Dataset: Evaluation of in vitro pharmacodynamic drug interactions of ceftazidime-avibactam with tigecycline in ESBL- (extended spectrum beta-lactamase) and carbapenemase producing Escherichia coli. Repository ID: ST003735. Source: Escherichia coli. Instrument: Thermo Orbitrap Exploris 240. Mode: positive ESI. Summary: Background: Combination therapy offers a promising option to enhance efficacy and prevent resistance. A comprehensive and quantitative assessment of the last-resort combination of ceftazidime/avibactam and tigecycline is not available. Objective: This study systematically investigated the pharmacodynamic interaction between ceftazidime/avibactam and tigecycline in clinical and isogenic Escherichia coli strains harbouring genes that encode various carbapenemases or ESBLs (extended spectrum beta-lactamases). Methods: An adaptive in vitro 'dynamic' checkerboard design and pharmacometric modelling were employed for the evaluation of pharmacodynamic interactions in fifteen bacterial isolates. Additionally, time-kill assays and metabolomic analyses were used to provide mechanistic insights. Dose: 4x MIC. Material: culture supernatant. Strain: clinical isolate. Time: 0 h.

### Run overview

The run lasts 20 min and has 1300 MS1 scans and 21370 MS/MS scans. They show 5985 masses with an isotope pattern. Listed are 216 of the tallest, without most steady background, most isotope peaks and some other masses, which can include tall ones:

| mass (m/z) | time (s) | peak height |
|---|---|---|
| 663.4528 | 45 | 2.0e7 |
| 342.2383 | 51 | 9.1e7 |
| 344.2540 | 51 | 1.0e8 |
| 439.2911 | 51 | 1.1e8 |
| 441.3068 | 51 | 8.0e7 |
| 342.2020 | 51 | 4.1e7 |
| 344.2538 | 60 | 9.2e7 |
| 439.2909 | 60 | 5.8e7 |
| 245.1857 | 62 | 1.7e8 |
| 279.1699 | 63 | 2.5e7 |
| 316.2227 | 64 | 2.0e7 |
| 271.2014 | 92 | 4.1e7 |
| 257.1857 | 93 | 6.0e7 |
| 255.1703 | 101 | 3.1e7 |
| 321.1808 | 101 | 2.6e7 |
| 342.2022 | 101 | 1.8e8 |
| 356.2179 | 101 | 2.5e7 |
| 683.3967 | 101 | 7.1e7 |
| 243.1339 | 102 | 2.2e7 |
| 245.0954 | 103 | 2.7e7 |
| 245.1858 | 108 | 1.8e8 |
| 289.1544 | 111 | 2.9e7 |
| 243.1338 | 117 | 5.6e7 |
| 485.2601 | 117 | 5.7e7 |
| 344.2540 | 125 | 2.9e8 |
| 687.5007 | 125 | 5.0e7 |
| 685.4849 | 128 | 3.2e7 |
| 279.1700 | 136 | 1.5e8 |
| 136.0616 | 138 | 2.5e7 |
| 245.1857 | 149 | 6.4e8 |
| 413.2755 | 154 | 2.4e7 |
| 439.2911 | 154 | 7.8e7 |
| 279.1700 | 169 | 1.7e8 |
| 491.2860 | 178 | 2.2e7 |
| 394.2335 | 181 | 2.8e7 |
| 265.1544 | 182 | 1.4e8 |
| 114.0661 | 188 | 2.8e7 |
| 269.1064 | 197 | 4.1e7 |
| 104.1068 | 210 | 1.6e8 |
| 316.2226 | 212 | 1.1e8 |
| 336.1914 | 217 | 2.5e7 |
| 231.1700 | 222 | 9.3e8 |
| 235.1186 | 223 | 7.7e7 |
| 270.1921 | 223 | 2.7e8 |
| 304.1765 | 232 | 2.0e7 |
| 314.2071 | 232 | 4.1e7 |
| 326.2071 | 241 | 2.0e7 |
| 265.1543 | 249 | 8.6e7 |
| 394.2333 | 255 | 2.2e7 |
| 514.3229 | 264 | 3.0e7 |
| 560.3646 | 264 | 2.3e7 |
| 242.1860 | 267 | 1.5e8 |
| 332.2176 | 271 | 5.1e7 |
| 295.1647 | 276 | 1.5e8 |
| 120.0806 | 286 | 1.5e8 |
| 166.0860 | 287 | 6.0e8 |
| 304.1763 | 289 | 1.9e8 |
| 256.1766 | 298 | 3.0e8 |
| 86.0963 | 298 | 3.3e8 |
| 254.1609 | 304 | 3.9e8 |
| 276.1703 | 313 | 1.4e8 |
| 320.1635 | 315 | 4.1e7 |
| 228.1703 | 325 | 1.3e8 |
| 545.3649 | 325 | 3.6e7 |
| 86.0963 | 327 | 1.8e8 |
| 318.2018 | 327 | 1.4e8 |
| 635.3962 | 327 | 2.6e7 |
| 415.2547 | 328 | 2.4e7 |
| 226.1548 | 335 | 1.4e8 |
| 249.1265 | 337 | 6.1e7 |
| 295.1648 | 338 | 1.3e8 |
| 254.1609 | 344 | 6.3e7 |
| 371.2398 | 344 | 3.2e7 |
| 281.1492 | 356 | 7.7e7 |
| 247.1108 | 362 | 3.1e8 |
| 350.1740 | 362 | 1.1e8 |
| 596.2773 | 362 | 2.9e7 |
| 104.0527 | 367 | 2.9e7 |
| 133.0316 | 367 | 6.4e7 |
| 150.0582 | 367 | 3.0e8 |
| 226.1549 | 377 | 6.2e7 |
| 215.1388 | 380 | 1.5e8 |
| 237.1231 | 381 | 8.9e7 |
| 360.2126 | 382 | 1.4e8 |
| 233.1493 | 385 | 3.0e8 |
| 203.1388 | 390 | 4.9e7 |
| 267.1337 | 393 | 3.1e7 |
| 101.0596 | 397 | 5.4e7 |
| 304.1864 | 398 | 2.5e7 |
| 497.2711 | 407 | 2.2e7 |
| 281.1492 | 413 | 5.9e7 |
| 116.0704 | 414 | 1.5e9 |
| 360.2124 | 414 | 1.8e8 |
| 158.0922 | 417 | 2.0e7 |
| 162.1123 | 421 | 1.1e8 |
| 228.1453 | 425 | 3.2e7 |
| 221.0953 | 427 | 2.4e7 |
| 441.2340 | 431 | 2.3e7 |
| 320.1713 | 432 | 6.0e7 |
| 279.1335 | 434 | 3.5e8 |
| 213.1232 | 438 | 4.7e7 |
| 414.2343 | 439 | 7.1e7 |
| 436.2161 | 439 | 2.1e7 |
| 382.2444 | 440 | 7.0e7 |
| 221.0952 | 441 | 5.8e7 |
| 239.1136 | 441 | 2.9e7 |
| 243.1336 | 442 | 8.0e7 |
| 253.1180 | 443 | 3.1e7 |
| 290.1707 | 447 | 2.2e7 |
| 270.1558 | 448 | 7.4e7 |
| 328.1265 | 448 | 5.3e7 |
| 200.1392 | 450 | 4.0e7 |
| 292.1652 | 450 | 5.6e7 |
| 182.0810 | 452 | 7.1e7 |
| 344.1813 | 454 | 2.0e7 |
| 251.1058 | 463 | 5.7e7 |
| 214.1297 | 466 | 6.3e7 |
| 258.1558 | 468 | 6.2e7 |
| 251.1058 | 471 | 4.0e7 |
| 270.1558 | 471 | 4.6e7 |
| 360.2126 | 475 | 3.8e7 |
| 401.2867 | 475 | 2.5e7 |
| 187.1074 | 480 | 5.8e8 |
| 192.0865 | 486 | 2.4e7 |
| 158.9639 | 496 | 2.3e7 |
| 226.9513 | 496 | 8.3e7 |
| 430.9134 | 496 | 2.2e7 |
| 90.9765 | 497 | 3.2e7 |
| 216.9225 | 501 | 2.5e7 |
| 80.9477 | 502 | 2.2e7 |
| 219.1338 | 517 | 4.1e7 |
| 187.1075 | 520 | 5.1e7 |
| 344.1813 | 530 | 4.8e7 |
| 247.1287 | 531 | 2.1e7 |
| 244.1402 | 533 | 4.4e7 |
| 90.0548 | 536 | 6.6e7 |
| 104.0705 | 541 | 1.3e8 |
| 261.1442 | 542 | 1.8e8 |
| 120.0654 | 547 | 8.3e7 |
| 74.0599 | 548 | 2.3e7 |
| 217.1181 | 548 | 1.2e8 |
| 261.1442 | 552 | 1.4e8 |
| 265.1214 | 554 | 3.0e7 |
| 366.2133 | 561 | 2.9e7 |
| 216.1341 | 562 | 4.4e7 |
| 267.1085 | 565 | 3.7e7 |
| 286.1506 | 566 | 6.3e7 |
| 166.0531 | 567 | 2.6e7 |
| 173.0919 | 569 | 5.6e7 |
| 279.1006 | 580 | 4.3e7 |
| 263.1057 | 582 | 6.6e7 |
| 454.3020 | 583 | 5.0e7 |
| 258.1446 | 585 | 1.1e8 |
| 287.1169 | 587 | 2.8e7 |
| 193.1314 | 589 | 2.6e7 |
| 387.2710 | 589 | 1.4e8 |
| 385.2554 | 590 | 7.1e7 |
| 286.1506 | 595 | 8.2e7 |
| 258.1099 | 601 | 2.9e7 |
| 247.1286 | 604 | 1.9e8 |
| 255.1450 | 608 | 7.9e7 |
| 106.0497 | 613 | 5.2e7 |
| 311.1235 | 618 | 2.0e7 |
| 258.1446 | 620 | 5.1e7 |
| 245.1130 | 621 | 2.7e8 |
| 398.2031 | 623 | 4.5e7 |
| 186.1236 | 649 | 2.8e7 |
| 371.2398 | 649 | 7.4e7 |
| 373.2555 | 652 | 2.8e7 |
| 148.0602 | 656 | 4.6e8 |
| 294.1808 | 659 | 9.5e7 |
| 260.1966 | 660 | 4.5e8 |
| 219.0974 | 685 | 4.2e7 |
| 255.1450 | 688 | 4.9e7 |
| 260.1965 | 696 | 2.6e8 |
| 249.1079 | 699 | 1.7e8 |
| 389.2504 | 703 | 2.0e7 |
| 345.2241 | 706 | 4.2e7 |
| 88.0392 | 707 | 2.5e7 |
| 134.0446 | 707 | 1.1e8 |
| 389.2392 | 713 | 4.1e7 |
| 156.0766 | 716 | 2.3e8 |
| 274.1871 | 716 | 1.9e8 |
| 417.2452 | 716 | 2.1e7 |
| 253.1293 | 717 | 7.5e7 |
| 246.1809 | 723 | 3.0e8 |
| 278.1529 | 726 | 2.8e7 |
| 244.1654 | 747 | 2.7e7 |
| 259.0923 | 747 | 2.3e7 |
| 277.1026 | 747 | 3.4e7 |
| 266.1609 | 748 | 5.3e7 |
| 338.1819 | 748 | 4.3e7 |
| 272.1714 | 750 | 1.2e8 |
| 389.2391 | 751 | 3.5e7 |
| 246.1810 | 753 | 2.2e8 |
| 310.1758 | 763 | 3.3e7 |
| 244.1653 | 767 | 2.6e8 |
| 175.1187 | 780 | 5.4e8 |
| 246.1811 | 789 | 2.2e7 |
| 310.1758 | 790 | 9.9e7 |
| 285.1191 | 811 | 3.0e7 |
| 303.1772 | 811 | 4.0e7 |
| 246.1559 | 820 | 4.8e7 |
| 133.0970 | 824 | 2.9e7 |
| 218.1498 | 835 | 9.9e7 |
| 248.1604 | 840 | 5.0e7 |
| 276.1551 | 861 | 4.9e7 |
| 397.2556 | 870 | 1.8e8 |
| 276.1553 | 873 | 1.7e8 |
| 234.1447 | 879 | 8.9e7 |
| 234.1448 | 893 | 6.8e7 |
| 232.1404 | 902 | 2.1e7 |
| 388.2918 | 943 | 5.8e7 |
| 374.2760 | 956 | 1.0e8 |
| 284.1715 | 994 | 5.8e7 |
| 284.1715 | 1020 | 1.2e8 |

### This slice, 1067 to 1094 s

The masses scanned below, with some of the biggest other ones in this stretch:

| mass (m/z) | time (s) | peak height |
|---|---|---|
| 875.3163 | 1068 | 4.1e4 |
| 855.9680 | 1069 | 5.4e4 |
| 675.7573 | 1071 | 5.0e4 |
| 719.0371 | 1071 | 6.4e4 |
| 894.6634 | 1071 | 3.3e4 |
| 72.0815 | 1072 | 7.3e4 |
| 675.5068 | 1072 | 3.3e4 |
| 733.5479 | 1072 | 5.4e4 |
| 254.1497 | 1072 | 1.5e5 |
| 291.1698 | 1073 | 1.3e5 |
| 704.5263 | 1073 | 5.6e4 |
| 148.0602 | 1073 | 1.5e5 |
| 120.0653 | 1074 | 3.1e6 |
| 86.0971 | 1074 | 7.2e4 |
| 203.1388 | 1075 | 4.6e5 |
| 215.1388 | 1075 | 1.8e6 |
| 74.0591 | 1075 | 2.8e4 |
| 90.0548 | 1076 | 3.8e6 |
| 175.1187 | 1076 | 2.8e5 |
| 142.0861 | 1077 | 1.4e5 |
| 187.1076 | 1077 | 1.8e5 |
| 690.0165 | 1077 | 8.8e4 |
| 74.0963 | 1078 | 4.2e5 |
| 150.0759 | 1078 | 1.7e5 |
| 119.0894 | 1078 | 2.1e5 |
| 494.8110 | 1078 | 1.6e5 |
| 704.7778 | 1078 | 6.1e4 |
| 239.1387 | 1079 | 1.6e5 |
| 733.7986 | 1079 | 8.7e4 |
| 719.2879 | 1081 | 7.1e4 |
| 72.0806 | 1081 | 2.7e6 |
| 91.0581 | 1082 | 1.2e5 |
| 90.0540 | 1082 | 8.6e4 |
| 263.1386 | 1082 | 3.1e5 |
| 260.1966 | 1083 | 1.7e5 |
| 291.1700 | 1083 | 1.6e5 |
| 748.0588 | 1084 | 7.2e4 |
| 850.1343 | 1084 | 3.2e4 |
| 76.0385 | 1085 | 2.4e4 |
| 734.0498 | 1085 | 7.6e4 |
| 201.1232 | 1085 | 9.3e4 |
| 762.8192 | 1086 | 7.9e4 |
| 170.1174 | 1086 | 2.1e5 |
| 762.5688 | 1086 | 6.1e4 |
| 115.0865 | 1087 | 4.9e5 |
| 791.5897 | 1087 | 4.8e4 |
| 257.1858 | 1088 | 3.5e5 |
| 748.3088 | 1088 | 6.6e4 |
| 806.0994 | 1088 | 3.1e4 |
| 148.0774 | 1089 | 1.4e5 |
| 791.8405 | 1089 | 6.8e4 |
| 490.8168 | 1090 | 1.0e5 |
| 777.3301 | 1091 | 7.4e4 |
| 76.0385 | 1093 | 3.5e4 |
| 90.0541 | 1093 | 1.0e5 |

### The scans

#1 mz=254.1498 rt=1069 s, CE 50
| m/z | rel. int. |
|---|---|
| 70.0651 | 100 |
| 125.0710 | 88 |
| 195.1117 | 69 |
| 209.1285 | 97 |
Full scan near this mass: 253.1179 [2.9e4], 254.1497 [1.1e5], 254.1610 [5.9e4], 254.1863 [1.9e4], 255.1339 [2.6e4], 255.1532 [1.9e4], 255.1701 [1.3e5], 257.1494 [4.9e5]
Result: Tentative composition C12H20N3O3+.
Fragment ions: 70.0651: C4H8N+; 125.0710: C6H9N2O+; 195.1117: C10H15N2O2+ (C2H5NO lost); 209.1285: C11H17N2O2+ (CH3NO lost)

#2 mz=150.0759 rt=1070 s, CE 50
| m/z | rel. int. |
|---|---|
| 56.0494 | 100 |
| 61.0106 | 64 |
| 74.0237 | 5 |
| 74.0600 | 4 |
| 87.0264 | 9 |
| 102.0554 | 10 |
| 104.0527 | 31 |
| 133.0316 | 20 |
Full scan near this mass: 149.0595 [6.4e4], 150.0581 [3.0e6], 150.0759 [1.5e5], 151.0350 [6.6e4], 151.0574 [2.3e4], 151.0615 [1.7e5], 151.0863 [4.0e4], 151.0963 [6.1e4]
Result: Ion C5H12NO4+, likely [M+H]+ of C5H11NO4; structure open. Some main peaks are unassigned, so the spectrum may be mixed. The spectrum may be mixed.

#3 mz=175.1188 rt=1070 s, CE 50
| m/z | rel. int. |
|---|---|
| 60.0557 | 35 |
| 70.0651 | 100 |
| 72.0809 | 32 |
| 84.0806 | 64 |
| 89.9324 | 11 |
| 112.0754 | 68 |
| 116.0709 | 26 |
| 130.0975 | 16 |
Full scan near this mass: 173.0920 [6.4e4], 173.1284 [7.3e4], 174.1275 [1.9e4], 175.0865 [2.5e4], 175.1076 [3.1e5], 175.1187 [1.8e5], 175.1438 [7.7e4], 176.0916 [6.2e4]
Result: Likely Arginine, NC(N)=NCCCC(N)C(=O)O (C6H14N4O2, [M+H]+). Likely class: Carboxylic acids and derivatives. The spectrum may be mixed.
Fragment ions: 70.0651: C4H8N+; 72.0809: C4H10N+; 84.0806: C5H10N+ (CH5N3O2 lost); 116.0709: C5H10NO2+ (piece *CCCC(N)C(=O)O); 130.0975: C5H12N3O+ (CH3NO lost)
Chance of each structure for C6H14N4O2 [M+H]+: Arginine, NC(N)=NCCCC(N)C(=O)O: 0.80; not listed: 0.20

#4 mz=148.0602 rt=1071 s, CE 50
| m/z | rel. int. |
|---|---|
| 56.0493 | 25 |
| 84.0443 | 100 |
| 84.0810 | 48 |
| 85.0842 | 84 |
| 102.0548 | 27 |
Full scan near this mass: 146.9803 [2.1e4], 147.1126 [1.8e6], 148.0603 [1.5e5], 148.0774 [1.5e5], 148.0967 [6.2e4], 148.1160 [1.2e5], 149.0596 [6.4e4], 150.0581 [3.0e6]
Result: Likely glutamic acid, NC(CCC(=O)O)C(=O)O (C5H9NO4, [M+H]+). Likely class: Carboxylic acids and derivatives. The spectrum may be mixed.
Fragment ions: 56.0493: C3H6N+ (C2H4O4 lost); 84.0443: C4H6NO+ (CH2O2 + H2O lost); 102.0548: C4H8NO2+ (CH2O2 lost)
Chance of each structure for C5H9NO4 [M+H]+: glutamic acid, NC(CCC(=O)O)C(=O)O: 0.90; not listed: 0.10

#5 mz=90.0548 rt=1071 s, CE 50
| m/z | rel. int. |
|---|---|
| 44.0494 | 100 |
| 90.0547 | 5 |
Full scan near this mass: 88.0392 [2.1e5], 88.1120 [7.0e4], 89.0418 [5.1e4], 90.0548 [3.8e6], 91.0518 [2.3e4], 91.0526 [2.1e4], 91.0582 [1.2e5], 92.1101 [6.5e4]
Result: Tentatively Alanine, CC(N)C(=O)O (C3H7NO2, [M+H]+). Likely class: Carboxylic acids and derivatives.
Fragment ions: 44.0494: C2H6N+ (CH2O2 lost); 90.0547: C3H8NO2+ precursor
Chance of each structure for C3H7NO2 [M+H]+: Alanine, CC(N)C(=O)O: 0.51; Sarcosine, CNCC(=O)O: 0.13; not listed: 0.36

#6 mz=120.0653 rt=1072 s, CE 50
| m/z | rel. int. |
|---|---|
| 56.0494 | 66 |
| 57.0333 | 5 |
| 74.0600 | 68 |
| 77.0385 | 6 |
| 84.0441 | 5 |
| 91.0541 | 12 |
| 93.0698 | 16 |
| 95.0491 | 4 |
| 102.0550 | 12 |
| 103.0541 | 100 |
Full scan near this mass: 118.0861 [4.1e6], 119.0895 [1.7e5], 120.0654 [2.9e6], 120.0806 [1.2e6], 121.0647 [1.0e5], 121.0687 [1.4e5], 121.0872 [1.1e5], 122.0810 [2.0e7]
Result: Ion formula C4H10NO3+; adduct and structure open. Likely class: Carboxylic acids and derivatives.
Fragment ions: 56.0494: C3H6N+ (CH2O2 + H2O lost); 57.0333: C3H5O+ (CH5NO2 lost); 74.0600: C3H8NO+ (CH2O2 lost); 84.0441: C4H6NO+ (2 H2O lost); 102.0550: C4H8NO2+ (H2O lost)

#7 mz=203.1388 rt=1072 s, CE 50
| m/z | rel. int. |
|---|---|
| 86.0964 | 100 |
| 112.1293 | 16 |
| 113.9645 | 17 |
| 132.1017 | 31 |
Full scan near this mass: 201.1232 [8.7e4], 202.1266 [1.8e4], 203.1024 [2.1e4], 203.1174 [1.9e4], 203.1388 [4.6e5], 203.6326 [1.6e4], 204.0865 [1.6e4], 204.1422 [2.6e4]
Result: Ion C9H19N2O3+, likely [M+H]+ of C9H18N2O3; structure open. Likely class: Carboxylic acids and derivatives.
Fragment ions: 86.0964: C5H12N+; 132.1017: C6H14NO2+ (C3H5NO lost)

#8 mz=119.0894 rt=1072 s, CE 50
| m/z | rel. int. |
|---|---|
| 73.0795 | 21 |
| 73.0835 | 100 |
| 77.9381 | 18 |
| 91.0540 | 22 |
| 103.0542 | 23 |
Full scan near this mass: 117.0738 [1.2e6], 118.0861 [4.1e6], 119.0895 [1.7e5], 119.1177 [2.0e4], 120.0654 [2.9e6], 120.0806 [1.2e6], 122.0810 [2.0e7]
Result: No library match. No formula scored well. Neutral losses: CH2O2 to 73.0835.

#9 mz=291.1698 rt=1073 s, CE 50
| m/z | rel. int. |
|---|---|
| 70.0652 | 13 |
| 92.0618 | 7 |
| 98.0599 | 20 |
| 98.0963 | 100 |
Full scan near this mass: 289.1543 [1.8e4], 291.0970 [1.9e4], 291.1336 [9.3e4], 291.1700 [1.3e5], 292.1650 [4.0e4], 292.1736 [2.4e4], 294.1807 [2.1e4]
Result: Tentatively ethyl piperidinoacetylaminobenzoate, CCOC(=O)c1ccc(NC(=O)CN2CCCCC2)cc1 or a related isomer (C16H22N2O3, [M+H]+).
Fragment ions: 70.0652: C4H8N+; 98.0599: C5H8NO+; 98.0963: C6H12N+
Chance of each structure for C16H22N2O3 [M+H]+: ethyl piperidinoacetylaminobenzoate, CCOC(=O)c1ccc(NC(=O)CN2CCCCC2)cc1: 0.42; CN1CCCCC1C(=O)NC(Cc1ccccc1)C(=O)O: 0.05; not listed: 0.53

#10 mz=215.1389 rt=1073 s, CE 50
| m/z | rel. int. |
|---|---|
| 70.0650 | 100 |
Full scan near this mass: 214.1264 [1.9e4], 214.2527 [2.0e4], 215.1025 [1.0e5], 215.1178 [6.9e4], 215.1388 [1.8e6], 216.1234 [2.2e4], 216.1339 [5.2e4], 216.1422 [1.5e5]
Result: Likely H-Pro-Val-OH, CC(C)C(NC(=O)C1CCCN1)C(=O)O or a close isomer (C10H18N2O3, [M+H]+). Likely class: Carboxylic acids and derivatives.
Fragment ions: 70.0650: C4H8N+

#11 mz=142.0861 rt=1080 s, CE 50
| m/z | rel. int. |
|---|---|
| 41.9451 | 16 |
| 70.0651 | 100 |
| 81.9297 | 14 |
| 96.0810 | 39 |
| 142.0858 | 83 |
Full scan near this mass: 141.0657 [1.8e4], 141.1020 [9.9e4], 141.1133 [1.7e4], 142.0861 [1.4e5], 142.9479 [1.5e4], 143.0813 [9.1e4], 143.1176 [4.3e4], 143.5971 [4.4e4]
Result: Ion C7H12NO2+, likely [M+H]+ of C7H11NO2; structure open.
Fragment ions: 70.0651: C4H8N+ (C3H4O2 lost); 96.0810: C6H10N+ (CH2O2 lost); 142.0858: C7H12NO2+ precursor

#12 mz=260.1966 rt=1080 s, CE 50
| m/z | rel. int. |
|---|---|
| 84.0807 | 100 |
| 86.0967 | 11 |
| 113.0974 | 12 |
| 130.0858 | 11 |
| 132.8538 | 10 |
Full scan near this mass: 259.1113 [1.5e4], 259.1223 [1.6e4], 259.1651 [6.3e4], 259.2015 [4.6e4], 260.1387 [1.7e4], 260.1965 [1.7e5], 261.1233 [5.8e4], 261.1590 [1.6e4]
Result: Ion C12H26N3O3+, likely [M+H]+ of C12H25N3O3; structure open.
Fragment ions: 84.0807: C5H10N+; 86.0967: C5H12N+; 130.0858: C6H12NO2+
Chance of each structure for C12H25N3O3 [M+H]+: 6-amino-2-(6-aminohexanoylamino)hexanoic acid, NCCCCCC(=O)NC(CCCCN)C(=O)O (in silico): 0.07; H-Lys-Leu-OH, CC(C)CC(NC(=O)C(N)CCCCN)C(=O)O: 0.03; not listed: 0.90

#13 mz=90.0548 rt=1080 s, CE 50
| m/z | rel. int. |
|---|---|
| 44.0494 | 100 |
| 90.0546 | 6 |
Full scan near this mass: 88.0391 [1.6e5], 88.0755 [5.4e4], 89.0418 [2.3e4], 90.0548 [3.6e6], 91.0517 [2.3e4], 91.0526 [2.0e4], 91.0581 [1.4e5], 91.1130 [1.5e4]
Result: Tentatively Alanine, CC(N)C(=O)O (C3H7NO2, [M+H]+). Likely class: Carboxylic acids and derivatives.
Fragment ions: 44.0494: C2H6N+ (CH2O2 lost); 90.0546: C3H8NO2+ precursor
Chance of each structure for C3H7NO2 [M+H]+: Alanine, CC(N)C(=O)O: 0.51; Sarcosine, CNCC(=O)O: 0.13; not listed: 0.36

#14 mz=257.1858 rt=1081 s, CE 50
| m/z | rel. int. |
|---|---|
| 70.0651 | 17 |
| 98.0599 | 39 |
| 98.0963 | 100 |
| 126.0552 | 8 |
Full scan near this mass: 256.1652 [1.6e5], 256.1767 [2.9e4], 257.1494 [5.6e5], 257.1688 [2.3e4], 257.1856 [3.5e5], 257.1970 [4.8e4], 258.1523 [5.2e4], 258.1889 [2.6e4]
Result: Tentative composition C13H25N2O3+. The spectrum may be mixed.
Fragment ions: 70.0651: C4H8N+; 98.0599: C5H8NO+; 98.0963: C6H12N+; 126.0552: C6H8NO2+

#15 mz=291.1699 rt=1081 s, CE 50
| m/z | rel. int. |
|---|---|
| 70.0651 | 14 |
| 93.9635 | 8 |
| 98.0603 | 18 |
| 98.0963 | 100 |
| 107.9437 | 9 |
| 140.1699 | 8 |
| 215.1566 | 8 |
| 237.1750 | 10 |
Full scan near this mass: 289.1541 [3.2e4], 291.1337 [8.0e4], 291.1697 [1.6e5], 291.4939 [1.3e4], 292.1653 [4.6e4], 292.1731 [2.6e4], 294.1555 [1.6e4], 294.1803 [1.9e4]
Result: Tentatively ethyl piperidinoacetylaminobenzoate, CCOC(=O)c1ccc(NC(=O)CN2CCCCC2)cc1 or a related isomer (C16H22N2O3, [M+H]+).
Fragment ions: 70.0651: C4H8N+; 98.0603: C5H8NO+; 98.0963: C6H12N+
Chance of each structure for C16H22N2O3 [M+H]+: ethyl piperidinoacetylaminobenzoate, CCOC(=O)c1ccc(NC(=O)CN2CCCCC2)cc1: 0.41; CN1CCCCC1C(=O)NC(Cc1ccccc1)C(=O)O: 0.05; not listed: 0.54

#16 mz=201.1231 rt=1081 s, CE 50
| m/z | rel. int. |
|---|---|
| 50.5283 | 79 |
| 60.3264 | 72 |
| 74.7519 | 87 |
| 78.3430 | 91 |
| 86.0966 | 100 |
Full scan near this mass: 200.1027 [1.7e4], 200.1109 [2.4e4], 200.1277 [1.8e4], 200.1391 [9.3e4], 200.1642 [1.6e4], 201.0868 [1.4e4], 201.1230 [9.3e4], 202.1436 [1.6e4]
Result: Ion formula C9H17N2O3+; adduct and structure open. Another ion of the same compound would help confirm this. Some main peaks are unassigned, so the spectrum may be mixed.

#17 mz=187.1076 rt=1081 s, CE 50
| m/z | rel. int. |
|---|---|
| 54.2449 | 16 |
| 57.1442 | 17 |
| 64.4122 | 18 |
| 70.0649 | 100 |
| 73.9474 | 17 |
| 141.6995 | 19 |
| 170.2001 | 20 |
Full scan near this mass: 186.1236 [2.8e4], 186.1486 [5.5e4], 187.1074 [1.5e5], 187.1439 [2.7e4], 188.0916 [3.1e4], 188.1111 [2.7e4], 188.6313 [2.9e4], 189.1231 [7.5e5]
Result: Ion C8H15N2O3+, likely [M+H]+ of C8H14N2O3; structure open. Some main peaks are unassigned, so the spectrum may be mixed.

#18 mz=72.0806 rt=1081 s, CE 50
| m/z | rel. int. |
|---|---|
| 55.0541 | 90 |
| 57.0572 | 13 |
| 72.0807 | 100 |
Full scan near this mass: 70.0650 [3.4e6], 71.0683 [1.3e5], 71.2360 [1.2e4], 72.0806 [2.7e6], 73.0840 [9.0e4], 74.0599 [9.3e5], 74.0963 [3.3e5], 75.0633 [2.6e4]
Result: Ion formula C4H10N+; adduct and structure open. May be an in-source fragment.
Fragment ions: 55.0541: C4H7+ (NH3 lost); 72.0807: C4H10N+ precursor

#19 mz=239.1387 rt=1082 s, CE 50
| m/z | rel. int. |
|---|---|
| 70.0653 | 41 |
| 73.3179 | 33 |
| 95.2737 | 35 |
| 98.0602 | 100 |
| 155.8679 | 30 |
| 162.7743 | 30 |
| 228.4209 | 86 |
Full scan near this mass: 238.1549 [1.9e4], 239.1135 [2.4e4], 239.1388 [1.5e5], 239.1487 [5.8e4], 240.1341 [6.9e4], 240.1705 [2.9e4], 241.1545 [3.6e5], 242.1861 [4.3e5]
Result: Ion C12H19N2O3+, likely [M+H]+ of C12H18N2O3; structure open. Some main peaks are unassigned, so the spectrum may be mixed.

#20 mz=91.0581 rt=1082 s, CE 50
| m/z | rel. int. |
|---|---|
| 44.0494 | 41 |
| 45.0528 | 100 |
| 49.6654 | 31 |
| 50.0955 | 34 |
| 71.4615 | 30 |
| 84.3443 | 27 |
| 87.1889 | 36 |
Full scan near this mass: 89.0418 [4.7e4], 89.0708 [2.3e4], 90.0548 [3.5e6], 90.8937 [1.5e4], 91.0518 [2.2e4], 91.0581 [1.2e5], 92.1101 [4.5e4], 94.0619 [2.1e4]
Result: Ion formula C3H8NO2+; adduct and structure open. What was isolated is the M+1 isotope of that ion.

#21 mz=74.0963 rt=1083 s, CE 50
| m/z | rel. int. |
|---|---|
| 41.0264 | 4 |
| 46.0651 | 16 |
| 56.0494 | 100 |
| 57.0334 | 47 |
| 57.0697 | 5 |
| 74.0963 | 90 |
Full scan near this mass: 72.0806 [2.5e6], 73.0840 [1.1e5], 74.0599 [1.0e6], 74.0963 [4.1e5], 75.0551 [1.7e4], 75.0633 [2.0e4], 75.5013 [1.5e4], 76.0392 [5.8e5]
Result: Ion C4H12N+, likely [M+H]+ of C4H11N; structure open. The spectrum may be mixed.

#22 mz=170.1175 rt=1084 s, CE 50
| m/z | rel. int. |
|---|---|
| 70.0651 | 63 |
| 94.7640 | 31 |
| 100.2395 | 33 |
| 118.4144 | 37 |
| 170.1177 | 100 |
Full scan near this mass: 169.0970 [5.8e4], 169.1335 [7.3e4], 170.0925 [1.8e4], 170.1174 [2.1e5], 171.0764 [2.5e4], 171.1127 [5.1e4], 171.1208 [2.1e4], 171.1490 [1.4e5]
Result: Ion formula C9H16NO2+; adduct and structure open. This scan alone may not settle the call.

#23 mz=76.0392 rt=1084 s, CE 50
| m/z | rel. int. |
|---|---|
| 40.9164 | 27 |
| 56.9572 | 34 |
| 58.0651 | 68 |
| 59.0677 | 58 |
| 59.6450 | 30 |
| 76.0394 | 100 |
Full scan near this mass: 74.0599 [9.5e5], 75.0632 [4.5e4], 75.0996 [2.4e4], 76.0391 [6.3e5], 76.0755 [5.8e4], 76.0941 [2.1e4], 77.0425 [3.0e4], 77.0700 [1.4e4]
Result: Tentative composition C2H6NO2+. Some main peaks are unassigned, so the spectrum may be mixed.

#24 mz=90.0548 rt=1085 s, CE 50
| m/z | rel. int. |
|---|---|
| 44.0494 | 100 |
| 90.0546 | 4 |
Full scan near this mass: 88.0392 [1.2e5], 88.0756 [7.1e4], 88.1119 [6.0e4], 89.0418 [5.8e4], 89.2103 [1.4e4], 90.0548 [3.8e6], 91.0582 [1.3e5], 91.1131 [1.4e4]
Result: Tentatively Alanine, CC(N)C(=O)O (C3H7NO2, [M+H]+). Likely class: Carboxylic acids and derivatives.
Fragment ions: 44.0494: C2H6N+ (CH2O2 lost); 90.0546: C3H8NO2+ precursor
Chance of each structure for C3H7NO2 [M+H]+: Alanine, CC(N)C(=O)O: 0.51; Sarcosine, CNCC(=O)O: 0.13; not listed: 0.36

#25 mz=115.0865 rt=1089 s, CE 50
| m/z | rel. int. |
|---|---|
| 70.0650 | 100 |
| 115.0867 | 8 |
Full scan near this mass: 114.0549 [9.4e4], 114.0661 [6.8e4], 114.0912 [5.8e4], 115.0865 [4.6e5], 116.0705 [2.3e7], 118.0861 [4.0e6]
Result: Ion formula C5H11N2O+; adduct and structure open. Likely class: Carboxylic acids and derivatives. This scan alone may not settle the call.
Fragment ions: 70.0650: C4H8N+ (CH3NO lost); 115.0867: C5H11N2O+ precursor
Chance of each structure: 3-aminopiperidin-2-one, NC1CCCNC1=O as [M+H]+: 0.26; Ornithine, NCCCC(N)C(=O)O as [M+H-H2O]+: 0.14; prolinamide, NC(=O)C1CCCN1 as [M+H]+: 0.04; not listed: 0.56

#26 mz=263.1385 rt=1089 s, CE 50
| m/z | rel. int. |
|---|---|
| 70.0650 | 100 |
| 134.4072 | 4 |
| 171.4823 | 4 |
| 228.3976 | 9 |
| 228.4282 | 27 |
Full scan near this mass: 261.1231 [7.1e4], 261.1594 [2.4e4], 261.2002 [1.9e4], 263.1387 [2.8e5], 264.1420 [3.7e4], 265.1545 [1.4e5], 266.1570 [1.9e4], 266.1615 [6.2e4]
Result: Ion C14H19N2O3+, likely [M+H]+ of C14H18N2O3; structure open. This scan alone may not settle the call.
Fragment ions: 70.0650: C4H8N+
Chance of each structure for C14H18N2O3 [M+H]+: Prolylyphenylalanine, O=C(O)C(Cc1ccccc1)NC(=O)C1CCCN1: 0.29; not listed: 0.71

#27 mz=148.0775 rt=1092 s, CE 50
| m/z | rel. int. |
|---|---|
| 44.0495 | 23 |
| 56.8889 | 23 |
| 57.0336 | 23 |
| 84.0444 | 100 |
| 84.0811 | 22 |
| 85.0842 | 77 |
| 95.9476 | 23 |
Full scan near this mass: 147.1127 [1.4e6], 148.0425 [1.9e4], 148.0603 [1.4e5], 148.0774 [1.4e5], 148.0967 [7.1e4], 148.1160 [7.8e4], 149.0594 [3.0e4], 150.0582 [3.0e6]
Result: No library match. No formula scored well. Low-mass fragments fit 84.0811 C5H10N+, 57.0336 C3H5O+, 44.0495 C2H6N+. Commonly read as 84.0811 (lysine or pipecolate immonium), though other structures fit. The spectrum may be mixed.

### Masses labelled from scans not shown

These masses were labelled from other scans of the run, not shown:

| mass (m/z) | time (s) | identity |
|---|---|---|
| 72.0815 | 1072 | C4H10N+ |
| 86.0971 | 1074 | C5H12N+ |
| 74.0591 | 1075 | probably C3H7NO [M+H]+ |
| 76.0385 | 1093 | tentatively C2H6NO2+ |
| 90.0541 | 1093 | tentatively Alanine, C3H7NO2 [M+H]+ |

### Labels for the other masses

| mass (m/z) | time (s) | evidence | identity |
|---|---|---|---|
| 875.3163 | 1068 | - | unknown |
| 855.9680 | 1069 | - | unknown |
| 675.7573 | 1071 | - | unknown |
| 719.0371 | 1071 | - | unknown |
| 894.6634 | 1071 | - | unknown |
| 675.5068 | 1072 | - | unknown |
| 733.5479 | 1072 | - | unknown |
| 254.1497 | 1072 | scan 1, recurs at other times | tentatively C12H20N3O3+ (perhaps background, or a peak's tail) |
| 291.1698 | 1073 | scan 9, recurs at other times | tentatively ethyl piperidinoacetylaminobenzoate or an isomer, C16H22N2O3 [M+H]+ (perhaps background, or a peak's tail) |
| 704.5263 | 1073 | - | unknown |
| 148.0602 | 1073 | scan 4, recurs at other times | likely glutamic acid, C5H9NO4 [M+H]+ (the spectrum may be mixed) (perhaps background, or a peak's tail) |
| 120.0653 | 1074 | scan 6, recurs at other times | C4H10NO3+ (perhaps background, or a peak's tail) |
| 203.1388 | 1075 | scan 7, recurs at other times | probably C9H18N2O3 [M+H]+ (perhaps background, or a peak's tail) |
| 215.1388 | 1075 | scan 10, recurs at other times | likely H-Pro-Val-OH or an isomer, C10H18N2O3 [M+H]+ (perhaps background, or a peak's tail) |
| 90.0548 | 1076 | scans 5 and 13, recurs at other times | tentatively Alanine, C3H7NO2 [M+H]+ (perhaps background, or a peak's tail) |
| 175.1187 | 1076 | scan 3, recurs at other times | likely Arginine, C6H14N4O2 [M+H]+ (the spectrum may be mixed) (perhaps background, or a peak's tail) |
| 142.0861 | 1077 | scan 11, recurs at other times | probably C7H11NO2 [M+H]+ (perhaps background, or a peak's tail) |
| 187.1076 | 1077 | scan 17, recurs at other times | probably C8H14N2O3 [M+H]+ (the spectrum may be mixed) (perhaps background, or a peak's tail) |
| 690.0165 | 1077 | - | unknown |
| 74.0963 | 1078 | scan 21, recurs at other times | probably C4H11N [M+H]+ (the spectrum may be mixed) (perhaps background, or a peak's tail) |
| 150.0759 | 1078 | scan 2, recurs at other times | probably C5H11NO4 [M+H]+ (the spectrum may be mixed) (perhaps background, or a peak's tail) |
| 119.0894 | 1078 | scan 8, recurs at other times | unknown (perhaps background, or a peak's tail) |
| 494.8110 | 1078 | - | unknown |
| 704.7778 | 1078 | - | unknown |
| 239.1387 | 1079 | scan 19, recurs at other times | probably C12H18N2O3 [M+H]+ (the spectrum may be mixed) (perhaps background, or a peak's tail) |
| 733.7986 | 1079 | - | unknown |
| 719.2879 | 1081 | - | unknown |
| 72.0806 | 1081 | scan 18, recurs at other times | C4H10N+ (perhaps background, or a peak's tail) |
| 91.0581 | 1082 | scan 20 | perhaps an isotope peak of C3H8NO2+ |
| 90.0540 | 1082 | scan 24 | tentatively Alanine, C3H7NO2 [M+H]+ |
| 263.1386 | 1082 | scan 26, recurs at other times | probably C14H18N2O3 [M+H]+ (perhaps background, or a peak's tail) |
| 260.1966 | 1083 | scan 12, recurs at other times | probably C12H25N3O3 [M+H]+ (perhaps background, or a peak's tail) |
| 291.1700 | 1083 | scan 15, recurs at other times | tentatively ethyl piperidinoacetylaminobenzoate or an isomer, C16H22N2O3 [M+H]+ (perhaps background, or a peak's tail) |
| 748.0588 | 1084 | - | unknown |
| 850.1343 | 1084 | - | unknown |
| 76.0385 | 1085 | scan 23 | tentatively C2H6NO2+ (the spectrum may be mixed) |
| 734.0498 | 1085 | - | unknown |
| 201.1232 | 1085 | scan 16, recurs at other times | probably C9H17N2O3+ (the spectrum may be mixed) (perhaps background, or a peak's tail) |
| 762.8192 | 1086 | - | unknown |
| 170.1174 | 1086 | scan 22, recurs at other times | probably C9H16NO2+ (perhaps background, or a peak's tail) |
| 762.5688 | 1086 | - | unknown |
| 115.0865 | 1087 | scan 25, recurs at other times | probably C5H11N2O+ (perhaps background, or a peak's tail) |
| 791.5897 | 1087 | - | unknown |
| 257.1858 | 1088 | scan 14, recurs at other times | tentatively C13H25N2O3+ (the spectrum may be mixed) (perhaps background, or a peak's tail) |
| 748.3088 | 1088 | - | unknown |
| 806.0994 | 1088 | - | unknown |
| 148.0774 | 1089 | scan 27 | unknown |
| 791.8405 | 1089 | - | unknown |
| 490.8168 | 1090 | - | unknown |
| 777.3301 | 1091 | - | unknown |